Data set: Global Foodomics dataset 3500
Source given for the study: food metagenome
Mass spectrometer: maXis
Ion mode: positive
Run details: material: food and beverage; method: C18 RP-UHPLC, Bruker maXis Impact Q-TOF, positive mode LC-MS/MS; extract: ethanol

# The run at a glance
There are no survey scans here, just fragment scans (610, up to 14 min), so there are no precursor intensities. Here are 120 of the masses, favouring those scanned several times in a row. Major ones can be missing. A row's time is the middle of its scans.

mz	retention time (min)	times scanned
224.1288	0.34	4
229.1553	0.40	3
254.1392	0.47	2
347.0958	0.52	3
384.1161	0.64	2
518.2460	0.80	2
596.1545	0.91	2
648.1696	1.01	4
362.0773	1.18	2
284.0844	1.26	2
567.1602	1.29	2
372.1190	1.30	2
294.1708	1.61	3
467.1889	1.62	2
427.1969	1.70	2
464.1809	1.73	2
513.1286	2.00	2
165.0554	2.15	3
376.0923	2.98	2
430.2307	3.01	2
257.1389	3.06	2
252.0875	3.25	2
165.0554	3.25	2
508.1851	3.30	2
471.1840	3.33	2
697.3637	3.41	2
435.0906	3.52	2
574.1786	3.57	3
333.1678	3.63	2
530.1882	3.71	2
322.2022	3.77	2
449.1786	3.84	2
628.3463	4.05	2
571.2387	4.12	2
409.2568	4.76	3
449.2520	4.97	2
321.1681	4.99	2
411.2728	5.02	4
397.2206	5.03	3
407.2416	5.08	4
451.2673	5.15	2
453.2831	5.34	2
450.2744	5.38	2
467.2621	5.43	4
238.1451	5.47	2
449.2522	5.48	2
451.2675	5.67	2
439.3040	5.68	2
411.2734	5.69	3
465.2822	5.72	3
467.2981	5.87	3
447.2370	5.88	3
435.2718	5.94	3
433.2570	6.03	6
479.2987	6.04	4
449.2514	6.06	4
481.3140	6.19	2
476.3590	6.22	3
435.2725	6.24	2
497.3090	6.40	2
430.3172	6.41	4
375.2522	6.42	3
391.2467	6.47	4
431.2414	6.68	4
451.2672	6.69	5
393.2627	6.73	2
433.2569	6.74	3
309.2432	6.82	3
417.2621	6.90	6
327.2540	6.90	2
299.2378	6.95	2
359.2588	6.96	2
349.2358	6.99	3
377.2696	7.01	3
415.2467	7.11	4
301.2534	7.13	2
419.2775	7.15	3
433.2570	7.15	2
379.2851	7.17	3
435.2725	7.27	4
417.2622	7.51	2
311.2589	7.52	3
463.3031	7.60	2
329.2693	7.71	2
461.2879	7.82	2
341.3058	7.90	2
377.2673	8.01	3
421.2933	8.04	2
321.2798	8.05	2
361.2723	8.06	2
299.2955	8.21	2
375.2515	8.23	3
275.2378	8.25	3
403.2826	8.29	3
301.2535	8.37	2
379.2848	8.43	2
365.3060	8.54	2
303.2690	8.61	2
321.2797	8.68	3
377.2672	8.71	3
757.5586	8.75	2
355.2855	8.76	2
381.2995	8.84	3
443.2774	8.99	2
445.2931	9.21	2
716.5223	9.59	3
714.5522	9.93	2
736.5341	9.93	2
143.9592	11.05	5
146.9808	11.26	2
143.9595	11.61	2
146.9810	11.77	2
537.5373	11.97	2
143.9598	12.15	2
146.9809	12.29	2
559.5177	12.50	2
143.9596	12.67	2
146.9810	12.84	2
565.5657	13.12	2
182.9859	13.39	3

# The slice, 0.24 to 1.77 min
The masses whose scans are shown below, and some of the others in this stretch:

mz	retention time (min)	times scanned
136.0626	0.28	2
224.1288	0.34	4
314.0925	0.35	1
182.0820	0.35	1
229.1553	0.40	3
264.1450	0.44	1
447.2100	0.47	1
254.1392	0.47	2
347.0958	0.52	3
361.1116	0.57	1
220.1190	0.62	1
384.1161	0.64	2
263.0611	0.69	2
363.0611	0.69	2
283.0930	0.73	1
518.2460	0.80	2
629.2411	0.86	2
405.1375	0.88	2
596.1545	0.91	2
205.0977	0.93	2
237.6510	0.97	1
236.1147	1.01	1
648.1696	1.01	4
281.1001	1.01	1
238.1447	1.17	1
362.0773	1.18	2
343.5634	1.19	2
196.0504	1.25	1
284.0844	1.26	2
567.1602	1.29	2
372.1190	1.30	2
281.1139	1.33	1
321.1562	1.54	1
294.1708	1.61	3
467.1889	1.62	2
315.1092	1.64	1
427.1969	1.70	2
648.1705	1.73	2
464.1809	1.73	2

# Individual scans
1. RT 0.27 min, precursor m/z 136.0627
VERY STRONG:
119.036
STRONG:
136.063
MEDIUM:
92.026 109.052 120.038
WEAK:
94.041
The ion is C5H6N5+.
Peaks:
92.026 = C4H2N3+ loss of CH4N2
94.041 = C4H4N3+ loss of CH2N2
109.052 = C4H5N4+ loss of HCN
119.036 = C5H3N4+ loss of NH3
136.063 = C5H6N5+ (precursor)

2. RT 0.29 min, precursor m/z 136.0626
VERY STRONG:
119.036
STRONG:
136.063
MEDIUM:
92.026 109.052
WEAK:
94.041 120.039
[M+H]+, C5H5N5, Nc1ncnc2[nH]cnc12, Adenine [level 2].
Peaks:
92.026 = C4H2N3+ loss of CH4N2
94.041 = C4H4N3+ loss of CH2N2
109.052 = C4H5N4+ loss of HCN
119.036 = C5H3N4+ loss of NH3
136.063 = C5H6N5+ (precursor)

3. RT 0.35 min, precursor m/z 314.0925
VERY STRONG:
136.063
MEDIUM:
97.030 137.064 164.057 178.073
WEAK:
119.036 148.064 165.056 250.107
Neutral formula C11H15N5O4S ([M+H]+); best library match 5'-Deoxy-5'-(methylsulfinyl)adenosine, SMILES CS(=O)CC1OC(n2cnc3c(N)ncnc32)C(O)C1O.
Peaks:
97.030 = C5H5O2+
119.036 = C5H3N4+ loss of C6H13NO4S
136.063 = C5H6N5+ protonated adenine
164.057 = C6H6N5O+ loss of C5H10O3S
178.073 = C7H8N5O+ loss of C4H8O3S

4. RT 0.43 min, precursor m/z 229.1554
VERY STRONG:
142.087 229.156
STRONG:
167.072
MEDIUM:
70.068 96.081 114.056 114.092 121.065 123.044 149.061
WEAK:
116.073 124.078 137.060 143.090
The ion is C11H21N2O3+.
Peaks:
96.081 = C6H10N+ loss of C5H11NO3
114.056 = C5H8NO2+ loss of C6H13NO
114.092 = C6H12NO+ loss of C5H9NO2
121.065 = C8H9O+
123.044 = C7H7O2+
137.060 = C8H9O2+
142.087 = C7H12NO2+ loss of C4H9NO
229.156 = C11H21N2O3+ (precursor)

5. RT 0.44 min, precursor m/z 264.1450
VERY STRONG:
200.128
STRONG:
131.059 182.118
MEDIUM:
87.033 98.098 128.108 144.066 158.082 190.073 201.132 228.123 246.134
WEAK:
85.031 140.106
Ion C11H22NO6+, likely [M+H]+ of C11H21NO6; structure open.
Structure candidates for C11H21NO6 [M+H]+, most likely first:
CC(C)CC(NCC(=O)C(O)C(O)CO)C(=O)O, p=0.19
CC(C)CC(NCC1(O)OCC(O)C1O)C(=O)O (in silico), p=0.16
something else, p=0.65
Peaks:
98.098 = C6H12N+ loss of C5H10O6
128.108 = C7H14NO+ loss of C4H8O5
144.066 = C6H10NO3+ loss of C5H12O3
158.082 = C7H12NO3+ loss of C4H10O3
182.118 = C10H16NO2+
190.073 = C7H12NO5+ loss of C4H10O
200.128 = C10H18NO3+ loss of CH2O2 + H2O
246.134 = C11H20NO5+ loss of H2O

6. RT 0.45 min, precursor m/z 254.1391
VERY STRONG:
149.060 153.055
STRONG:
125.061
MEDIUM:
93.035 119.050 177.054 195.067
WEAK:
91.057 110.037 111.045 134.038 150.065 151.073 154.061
The ion is C13H20NO4+.
Peaks:
93.035 = C6H5O+ loss of C7H15NO3
119.050 = C8H7O+ loss of C5H13NO3
125.061 = C7H9O2+ loss of C6H11NO2
149.060 = C9H9O2+ loss of C4H11NO2
153.055 = C8H9O3+ loss of C5H11NO
195.067 = C10H11O4+ loss of C3H9N

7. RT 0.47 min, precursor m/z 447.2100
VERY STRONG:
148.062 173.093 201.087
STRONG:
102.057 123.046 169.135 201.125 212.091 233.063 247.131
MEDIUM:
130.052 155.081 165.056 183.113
Ion C18H31N4O9+, likely [M+H]+ of C18H30N4O9; structure open.
Structure candidates for C18H30N4O9 [M+H]+, most likely first:
CC(C)CC(NC(=O)C(CC(=O)O)NC(=O)C(CCC(=O)O)NC(=O)C(C)N)C(=O)O (in silico), p=0.04
CC(N)C(=O)NC(CCC(=O)O)C(=O)NC(C(=O)NC(CCC(=O)O)C(=O)O)C(C)C (in silico), p=0.03
CC(N)C(=O)NC(CCC(=O)O)C(=O)NC(CCC(=O)O)C(=O)NC(C(=O)O)C(C)C (in silico), p=0.03
something else, p=0.90
Peaks:
148.062 = C5H10NO4+
165.056 = C9H9O3+
169.135 = C9H17N2O+
173.093 = C7H13N2O3+
183.113 = C9H15N2O2+
201.087 = C8H13N2O4+
201.125 = C9H17N2O3+
233.063 = C4H13N2O9+
247.131 = C10H19N2O5+

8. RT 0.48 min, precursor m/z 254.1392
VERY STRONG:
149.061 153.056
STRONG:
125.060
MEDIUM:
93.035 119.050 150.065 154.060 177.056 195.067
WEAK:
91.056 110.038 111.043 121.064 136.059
The ion is C13H20NO4+.
Peaks:
119.050 = C8H7O+ loss of C5H13NO3
125.060 = C7H9O2+ loss of C6H11NO2
149.061 = C9H9O2+ loss of C4H11NO2
153.056 = C8H9O3+ loss of C5H11NO
177.056 = C10H9O3+
195.067 = C10H11O4+ loss of C3H9N

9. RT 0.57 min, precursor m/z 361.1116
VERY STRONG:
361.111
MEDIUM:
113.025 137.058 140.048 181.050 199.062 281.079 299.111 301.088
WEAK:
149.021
Ion formula probably C13H22NaO10+.
Structure candidates for C13H22O10 [M+Na]+, most likely first:
CC(=O)OCC(COC1OC(CO)C(O)C(O)C1O)OC(C)=O, p=0.20
COC(=O)CC(CC(=O)OC)OC1OC(CO)C(O)C(O)C1O, p=0.04
something else, p=0.76
Peaks:
137.058 = C6H10NaO2+
140.048 = C7H8O3+•
149.021 = C6H6NaO3+
181.050 = C9H9O4+
199.062 = C9H11O5+
299.111 = C12H20NaO7+ loss of CH2O3
361.111 = C13H22NaO10+ (precursor)

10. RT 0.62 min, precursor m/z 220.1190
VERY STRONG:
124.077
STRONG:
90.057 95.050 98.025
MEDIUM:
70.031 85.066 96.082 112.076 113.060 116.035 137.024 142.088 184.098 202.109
Formula C9H17NO5, ion [M+H]+. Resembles pantothenic acid (C(CC(=O)O)NC(=O)C(O)C(C)(C)CO) but not peak for peak; possibly an isomer.
Peaks:
95.050 = C6H7O+
96.082 = C6H10N+ loss of C3H8O5
98.025 = C4H4NO2+
113.060 = C6H9O2+ loss of C3H9NO3
116.035 = C4H6NO3+ loss of C5H12O2
124.077 = C7H10NO+
142.088 = C7H12NO2+ loss of C2H6O3
184.098 = C9H14NO3+ loss of 2 H2O
202.109 = C9H16NO4+ loss of H2O

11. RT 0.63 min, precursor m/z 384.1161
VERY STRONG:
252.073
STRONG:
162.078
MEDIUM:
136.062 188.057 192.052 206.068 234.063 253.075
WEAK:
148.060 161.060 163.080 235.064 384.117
Putatively S-N6-succinyladenosine (C14H17N5O8, [M+H]+): O=C(O)CC(Nc1ncnc2c1ncn2C1OC(CO)C(O)C1O)C(=O)O.
Peaks:
162.078 = C7H8N5+
384.117 = C14H18N5O8+ (precursor)

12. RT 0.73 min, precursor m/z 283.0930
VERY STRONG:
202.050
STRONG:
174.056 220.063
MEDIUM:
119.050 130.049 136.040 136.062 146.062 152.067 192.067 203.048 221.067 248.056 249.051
Ion C12H15N2O6+, likely [M+H]+ of C12H14N2O6; structure open.
Structure candidates for C12H14N2O6 [M+H]+, most likely first:
NC(=O)CCC(Nc1c(O)cccc1C(=O)O)C(=O)O (in silico), p=0.20
Nc1ccc(O)c(C(=O)O)c1C(=O)CCC(N)C(=O)O, p=0.03
something else, p=0.77
Peaks:
119.050 = C8H7O+ loss of C4H8N2O5
136.040 = C7H6NO2+ loss of C5H9NO4
136.062 = C4H10NO4+ loss of C8H5NO2
174.056 = C10H8NO2+ loss of C2H7NO4
192.067 = C10H10NO3+ loss of C2H5NO3
202.050 = C11H8NO3+
248.056 = C12H10NO5+ loss of H2O + NH3
249.051 = C11H9N2O5+

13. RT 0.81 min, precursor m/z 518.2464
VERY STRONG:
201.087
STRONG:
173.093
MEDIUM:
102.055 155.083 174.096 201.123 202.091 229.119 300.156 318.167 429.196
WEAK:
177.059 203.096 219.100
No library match. No formula scored well. Fragments with one fitting formula: 173.093 C7H13N2O3+, 102.055 C4H8NO2+.

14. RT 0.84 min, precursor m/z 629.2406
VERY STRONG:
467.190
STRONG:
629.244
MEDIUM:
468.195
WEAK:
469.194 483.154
Ion C27H42NaO15+, likely [M+Na]+ of C27H42O15; structure open.
Peaks:
467.190 = C21H32NaO10+ loss of C6H10O5
629.244 = C27H42NaO15+ (precursor)

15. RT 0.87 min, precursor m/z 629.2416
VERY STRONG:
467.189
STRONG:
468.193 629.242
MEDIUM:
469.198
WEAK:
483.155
Ion C27H42NaO15+, likely [M+Na]+ of C27H42O15; structure open.
Peaks:
467.189 = C21H32NaO10+ loss of C6H10O5
629.242 = C27H42NaO15+ (precursor)

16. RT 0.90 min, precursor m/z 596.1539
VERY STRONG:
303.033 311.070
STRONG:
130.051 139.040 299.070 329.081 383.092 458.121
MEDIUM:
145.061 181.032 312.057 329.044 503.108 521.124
Ion C25H30N3O12S+, likely [M+H]+ of C25H29N3O12S; structure open. Likely class: Carboxylic acids and derivatives.
Structure candidates for C25H29N3O12S [M+H]+, most likely first:
NC(CCC(=O)NC(CSc1c(C2Oc3cc(O)cc(O)c3CC2O)ccc(O)c1O)C(=O)NCC(=O)O)C(=O)O (in silico), p=0.09
NC(CCC(=O)NC(CSc1cc(C2Oc3cc(O)cc(O)c3CC2O)cc(O)c1O)C(=O)NCC(=O)O)C(=O)O (in silico), p=0.06
something else, p=0.85
Peaks:
130.051 = C5H8NO3+
139.040 = C7H7O3+
145.061 = C5H9N2O3+
181.032 = C9H9O2S+
299.070 = C12H15N2O5S+
329.044 = C12H13N2O7S+
458.121 = C21H20N3O9+ loss of C4H10O3S
503.108 = C23H21NO12+•
521.124 = C23H25N2O10S+ loss of C2H5NO2

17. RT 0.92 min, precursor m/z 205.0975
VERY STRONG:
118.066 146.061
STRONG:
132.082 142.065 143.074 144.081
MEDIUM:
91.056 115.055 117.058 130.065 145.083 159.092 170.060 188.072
C11H12N2O2, seen as [M+H]+. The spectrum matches Tryptophan, OC(=O)C(N)Cc1c[nH]c2ccccc12 (MSI level 2).
Peaks:
91.056 = C7H7+ loss of C4H6N2O2
115.055 = C9H7+ loss of C2H6N2O2
117.058 = C8H7N+•
118.066 = C8H8N+ from *c1c[nH]c2ccccc12
130.065 = C9H8N+ indolylmethyl (quinolinium)
132.082 = C9H10N+ from *Cc1c[nH]c2ccccc12
142.065 = C10H8N+ loss of CH5NO2
143.074 = C10H9N+•
144.081 = C10H10N+ loss of CH3NO2
146.061 = C9H8NO+ loss of C2H5NO
159.092 = C10H11N2+ tryptophan immonium
188.072 = C11H10NO2+ loss of NH3

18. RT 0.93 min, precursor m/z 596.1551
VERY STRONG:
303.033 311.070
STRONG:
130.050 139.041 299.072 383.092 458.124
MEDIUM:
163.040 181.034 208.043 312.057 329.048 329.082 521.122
Ion C25H30N3O12S+, likely [M+H]+ of C25H29N3O12S; structure open.
Structure candidates for C25H29N3O12S [M+H]+, most likely first:
NC(CCC(=O)NC(CSc1c(C2Oc3cc(O)cc(O)c3CC2O)ccc(O)c1O)C(=O)NCC(=O)O)C(=O)O (in silico), p=0.09
NC(CCC(=O)NC(CSc1cc(C2Oc3cc(O)cc(O)c3CC2O)cc(O)c1O)C(=O)NCC(=O)O)C(=O)O (in silico), p=0.06
something else, p=0.85
Peaks:
130.050 = C5H8NO3+
139.041 = C7H7O3+
163.040 = C9H7O3+
181.034 = C9H9O2S+
208.043 = C10H10NO2S+
311.070 = C13H15N2O5S+
329.048 = C8H13N2O12+
329.082 = C13H17N2O6S+

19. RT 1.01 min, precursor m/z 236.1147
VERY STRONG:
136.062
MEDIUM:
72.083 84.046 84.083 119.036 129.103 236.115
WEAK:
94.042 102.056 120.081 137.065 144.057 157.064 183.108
Ion C10H14N5O2+, likely [M+H]+ of C10H13N5O2; structure open.
Structure candidates for C10H13N5O2 [M+H]+, most likely first:
2',3'-Dideoxyadenosine, Nc1ncnc2c1ncn2C1CCC(CO)O1, p=0.29
2',5'-Dideoxyadenosine, CC1OC(n2cnc3c(N)ncnc32)CC1O, p=0.05
something else, p=0.66
Peaks:
119.036 = C5H3N4+ loss of C5H11NO2
136.062 = C5H6N5+ loss of C5H8O2
144.057 = C8H6N3+ loss of C2H8N2O2
236.115 = C10H14N5O2+ (precursor)

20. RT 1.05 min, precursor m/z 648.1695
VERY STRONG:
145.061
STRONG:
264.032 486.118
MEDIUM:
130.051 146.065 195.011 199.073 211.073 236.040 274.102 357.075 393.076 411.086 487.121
Ion C25H34N3O15S+, likely [M+H]+ of C25H33N3O15S; structure open. Likely class: Carboxylic acids and derivatives.
Peaks:
130.051 = C5H8NO3+
145.061 = C5H9N2O3+
199.073 = C8H11N2O4+
211.073 = C9H11N2O4+
236.040 = C11H10NO3S+
264.032 = C3H10N3O11+
274.102 = C14H16N3OS+
357.075 = C17H13N2O7+
393.076 = C17H17N2O7S+

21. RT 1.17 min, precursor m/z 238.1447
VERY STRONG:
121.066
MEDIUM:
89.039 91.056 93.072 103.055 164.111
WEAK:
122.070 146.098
The ion is C13H20NO3+.
Peaks:
89.039 = C7H5+ loss of C6H15NO3
103.055 = C8H7+ loss of C5H13NO3
121.066 = C8H9O+ loss of C5H11NO2
146.098 = C10H12N+ loss of C3H8O3

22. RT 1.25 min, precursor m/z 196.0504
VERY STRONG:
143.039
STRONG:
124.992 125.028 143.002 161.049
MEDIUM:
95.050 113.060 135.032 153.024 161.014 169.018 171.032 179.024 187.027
Probably not a sample metabolite as such: calcium adduct ion, CaC5H13N2O2Na+.

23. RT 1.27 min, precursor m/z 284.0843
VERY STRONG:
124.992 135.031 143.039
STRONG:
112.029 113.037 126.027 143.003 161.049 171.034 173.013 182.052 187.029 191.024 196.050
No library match. No formula scored well.

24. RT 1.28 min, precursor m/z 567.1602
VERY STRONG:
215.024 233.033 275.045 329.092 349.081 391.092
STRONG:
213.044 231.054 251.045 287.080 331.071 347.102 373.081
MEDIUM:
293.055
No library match. Tentative formulas, best first: C21H32N2O14P+ 0.08.

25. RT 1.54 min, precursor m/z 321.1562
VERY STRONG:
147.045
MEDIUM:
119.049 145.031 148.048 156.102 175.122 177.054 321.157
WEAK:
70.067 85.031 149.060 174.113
Ion C15H21N4O4+, likely [M+H]+ of C15H20N4O4; structure open.
Structure candidates for C15H20N4O4 [M+H]+, most likely first:
N=C(N)NCCCC(NC(=O)C=Cc1ccc(O)cc1)C(=O)O (in silico), p=0.11
NC(N)=NCCCC(N)C(=O)OC(=O)C=Cc1ccc(O)cc1, p=0.04
N=C(NCCCC(N)C(=O)O)NC(=O)C=Cc1ccc(O)cc1 (in silico), p=0.04
something else, p=0.81
Peaks:
147.045 = C9H7O2+ loss of C6H14N4O2
149.060 = C9H9O2+ loss of C6H12N4O2
174.113 = C8H16NO3+ loss of C7H5N3O
177.054 = C8H7N3O2+•
321.157 = C15H21N4O4+ (precursor)

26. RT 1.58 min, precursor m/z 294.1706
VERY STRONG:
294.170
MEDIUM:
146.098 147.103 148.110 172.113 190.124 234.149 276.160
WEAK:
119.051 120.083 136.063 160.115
The ion is C16H24NO4+.
Peaks:
119.051 = C8H7O+ loss of C8H17NO3
147.103 = C7H15O3+ loss of C9H9NO
172.113 = C12H14N+ loss of C4H10O4
190.124 = C12H16NO+ loss of C4H8O3
276.160 = C16H22NO3+ loss of H2O
294.170 = C16H24NO4+ (precursor)

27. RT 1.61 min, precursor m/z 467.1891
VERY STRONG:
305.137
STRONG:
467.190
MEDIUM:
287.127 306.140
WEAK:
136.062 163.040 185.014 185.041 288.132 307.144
Ion C21H32NaO10+, likely [M+Na]+ of C21H32O10; structure open.
Peaks:
163.040 = C9H7O3+
287.127 = C15H20NaO4+ loss of C6H12O6
305.137 = C15H22NaO5+ loss of C6H10O5
467.190 = C21H32NaO10+ (precursor)

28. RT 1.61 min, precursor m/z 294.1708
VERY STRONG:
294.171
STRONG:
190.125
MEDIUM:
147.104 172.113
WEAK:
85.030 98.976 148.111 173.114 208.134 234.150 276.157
The ion is C16H24NO4+.
Peaks:
85.030 = C4H5O2+
172.113 = C12H14N+ loss of C4H10O4
190.125 = C12H16NO+ loss of C4H8O3
208.134 = C12H18NO2+ loss of C4H6O2
234.150 = C14H20NO2+ loss of C2H4O2
294.171 = C16H24NO4+ (precursor)

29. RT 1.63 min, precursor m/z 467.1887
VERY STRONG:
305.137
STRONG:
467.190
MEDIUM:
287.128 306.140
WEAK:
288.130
Ion C21H32NaO10+, likely [M+Na]+ of C21H32O10; structure open.
Peaks:
287.128 = C15H20NaO4+ loss of C6H12O6
305.137 = C15H22NaO5+ loss of C6H10O5
467.190 = C21H32NaO10+ (precursor)

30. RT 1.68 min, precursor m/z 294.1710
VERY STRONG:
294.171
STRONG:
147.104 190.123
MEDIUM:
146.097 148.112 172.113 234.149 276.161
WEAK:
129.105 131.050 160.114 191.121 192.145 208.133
The ion is C16H24NO4+.
Peaks:
131.050 = C9H7O+ loss of C7H17NO3
146.097 = C10H12N+ loss of C6H12O4
148.112 = C10H14N+ loss of C6H10O4
160.114 = C11H14N+ loss of C5H10O4
172.113 = C12H14N+ loss of C4H10O4
190.123 = C12H16NO+ loss of C4H8O3
276.161 = C16H22NO3+ loss of H2O
294.171 = C16H24NO4+ (precursor)

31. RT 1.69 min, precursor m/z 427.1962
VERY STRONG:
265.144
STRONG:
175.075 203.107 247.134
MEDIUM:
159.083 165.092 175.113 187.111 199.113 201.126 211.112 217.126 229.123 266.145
Ion C21H31O9+, likely [M+H]+ of C21H30O9; structure open.
Peaks:
165.092 = C10H13O2+
175.113 = C12H15O+
199.113 = C14H15O+
211.112 = C15H15O+
229.123 = C15H17O2+ loss of C6H14O7
247.134 = C15H19O3+ loss of C6H12O6
265.144 = C15H21O4+ loss of C6H10O5

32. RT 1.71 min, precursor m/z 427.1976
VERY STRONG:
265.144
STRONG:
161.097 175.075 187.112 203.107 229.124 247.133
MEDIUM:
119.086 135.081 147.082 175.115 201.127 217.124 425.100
Level 3: related to the [M+H]+ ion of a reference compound, CC(C=CC1(O)C2(C)COC1(C)CC(OC1OC(CO)C(O)C(O)C1O)C2)=CC(=O)O, with -H2O (-18.0106 Da). That gives C21H31O9+. The scaffold is a hypothesis.
Peaks:
119.086 = C9H11+
135.081 = C9H11O+
147.082 = C10H11O+
161.097 = C11H13O+
187.112 = C13H15O+
217.124 = C14H17O2+
229.124 = C15H17O2+ loss of C6H14O7
247.133 = C15H19O3+ loss of C6H12O6
265.144 = C15H21O4+ loss of C6H10O5

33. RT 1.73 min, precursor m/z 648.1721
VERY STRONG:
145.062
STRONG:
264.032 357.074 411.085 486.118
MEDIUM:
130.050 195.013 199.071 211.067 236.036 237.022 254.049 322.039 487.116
Ion C25H34N3O15S+, likely [M+H]+ of C25H33N3O15S; structure open.
Peaks:
130.050 = C5H8NO3+
145.062 = C5H9N2O3+
195.013 = C9H7O3S+
211.067 = C10H13NO2S+•
254.049 = C11H12NO4S+
357.074 = C17H13N2O7+
487.116 = C17H27O14S+ loss of C8H7N3O

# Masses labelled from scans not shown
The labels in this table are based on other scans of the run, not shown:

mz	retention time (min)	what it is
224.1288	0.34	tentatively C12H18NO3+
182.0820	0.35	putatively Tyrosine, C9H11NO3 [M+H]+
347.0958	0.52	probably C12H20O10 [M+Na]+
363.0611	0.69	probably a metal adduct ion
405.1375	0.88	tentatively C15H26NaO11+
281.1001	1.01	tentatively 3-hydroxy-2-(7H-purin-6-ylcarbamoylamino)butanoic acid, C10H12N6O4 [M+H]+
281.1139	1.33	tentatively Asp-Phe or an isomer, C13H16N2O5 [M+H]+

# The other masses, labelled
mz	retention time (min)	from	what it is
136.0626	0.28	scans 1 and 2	putatively Adenine, C5H5N5 [M+H]+
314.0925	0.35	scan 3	putatively 5'-Deoxy-5'-(methylsulfinyl)adenosine, C11H15N5O4S [M+H]+
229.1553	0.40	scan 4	C11H21N2O3+
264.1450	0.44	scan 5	probably C11H21NO6 [M+H]+
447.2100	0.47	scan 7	probably C18H30N4O9 [M+H]+
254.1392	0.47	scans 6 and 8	C13H20NO4+
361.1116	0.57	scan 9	tentatively C13H22NaO10+
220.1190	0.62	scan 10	tentatively pantothenic acid or an isomer, C9H17NO5 [M+H]+
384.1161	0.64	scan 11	putatively S-N6-succinyladenosine, C14H17N5O8 [M+H]+
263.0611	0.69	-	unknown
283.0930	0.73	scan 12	probably C12H14N2O6 [M+H]+
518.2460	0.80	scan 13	unknown
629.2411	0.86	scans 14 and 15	probably C27H42O15 [M+Na]+
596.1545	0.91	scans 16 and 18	probably C25H29N3O12S [M+H]+
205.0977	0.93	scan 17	putatively Tryptophan, C11H12N2O2 [M+H]+
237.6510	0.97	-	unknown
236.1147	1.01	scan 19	probably C10H13N5O2 [M+H]+
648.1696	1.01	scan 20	probably C25H33N3O15S [M+H]+
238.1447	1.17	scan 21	C13H20NO3+
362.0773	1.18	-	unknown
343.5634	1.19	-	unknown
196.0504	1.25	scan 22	probably a calcium adduct ion
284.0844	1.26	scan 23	unknown
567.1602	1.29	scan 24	unknown
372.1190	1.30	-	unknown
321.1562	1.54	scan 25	probably C15H20N4O4 [M+H]+
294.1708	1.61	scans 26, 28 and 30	C16H24NO4+
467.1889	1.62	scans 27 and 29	probably C21H32O10 [M+Na]+
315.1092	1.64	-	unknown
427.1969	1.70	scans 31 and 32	probably C21H30O9 [M+H]+
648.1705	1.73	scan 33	probably C25H33N3O15S [M+H]+
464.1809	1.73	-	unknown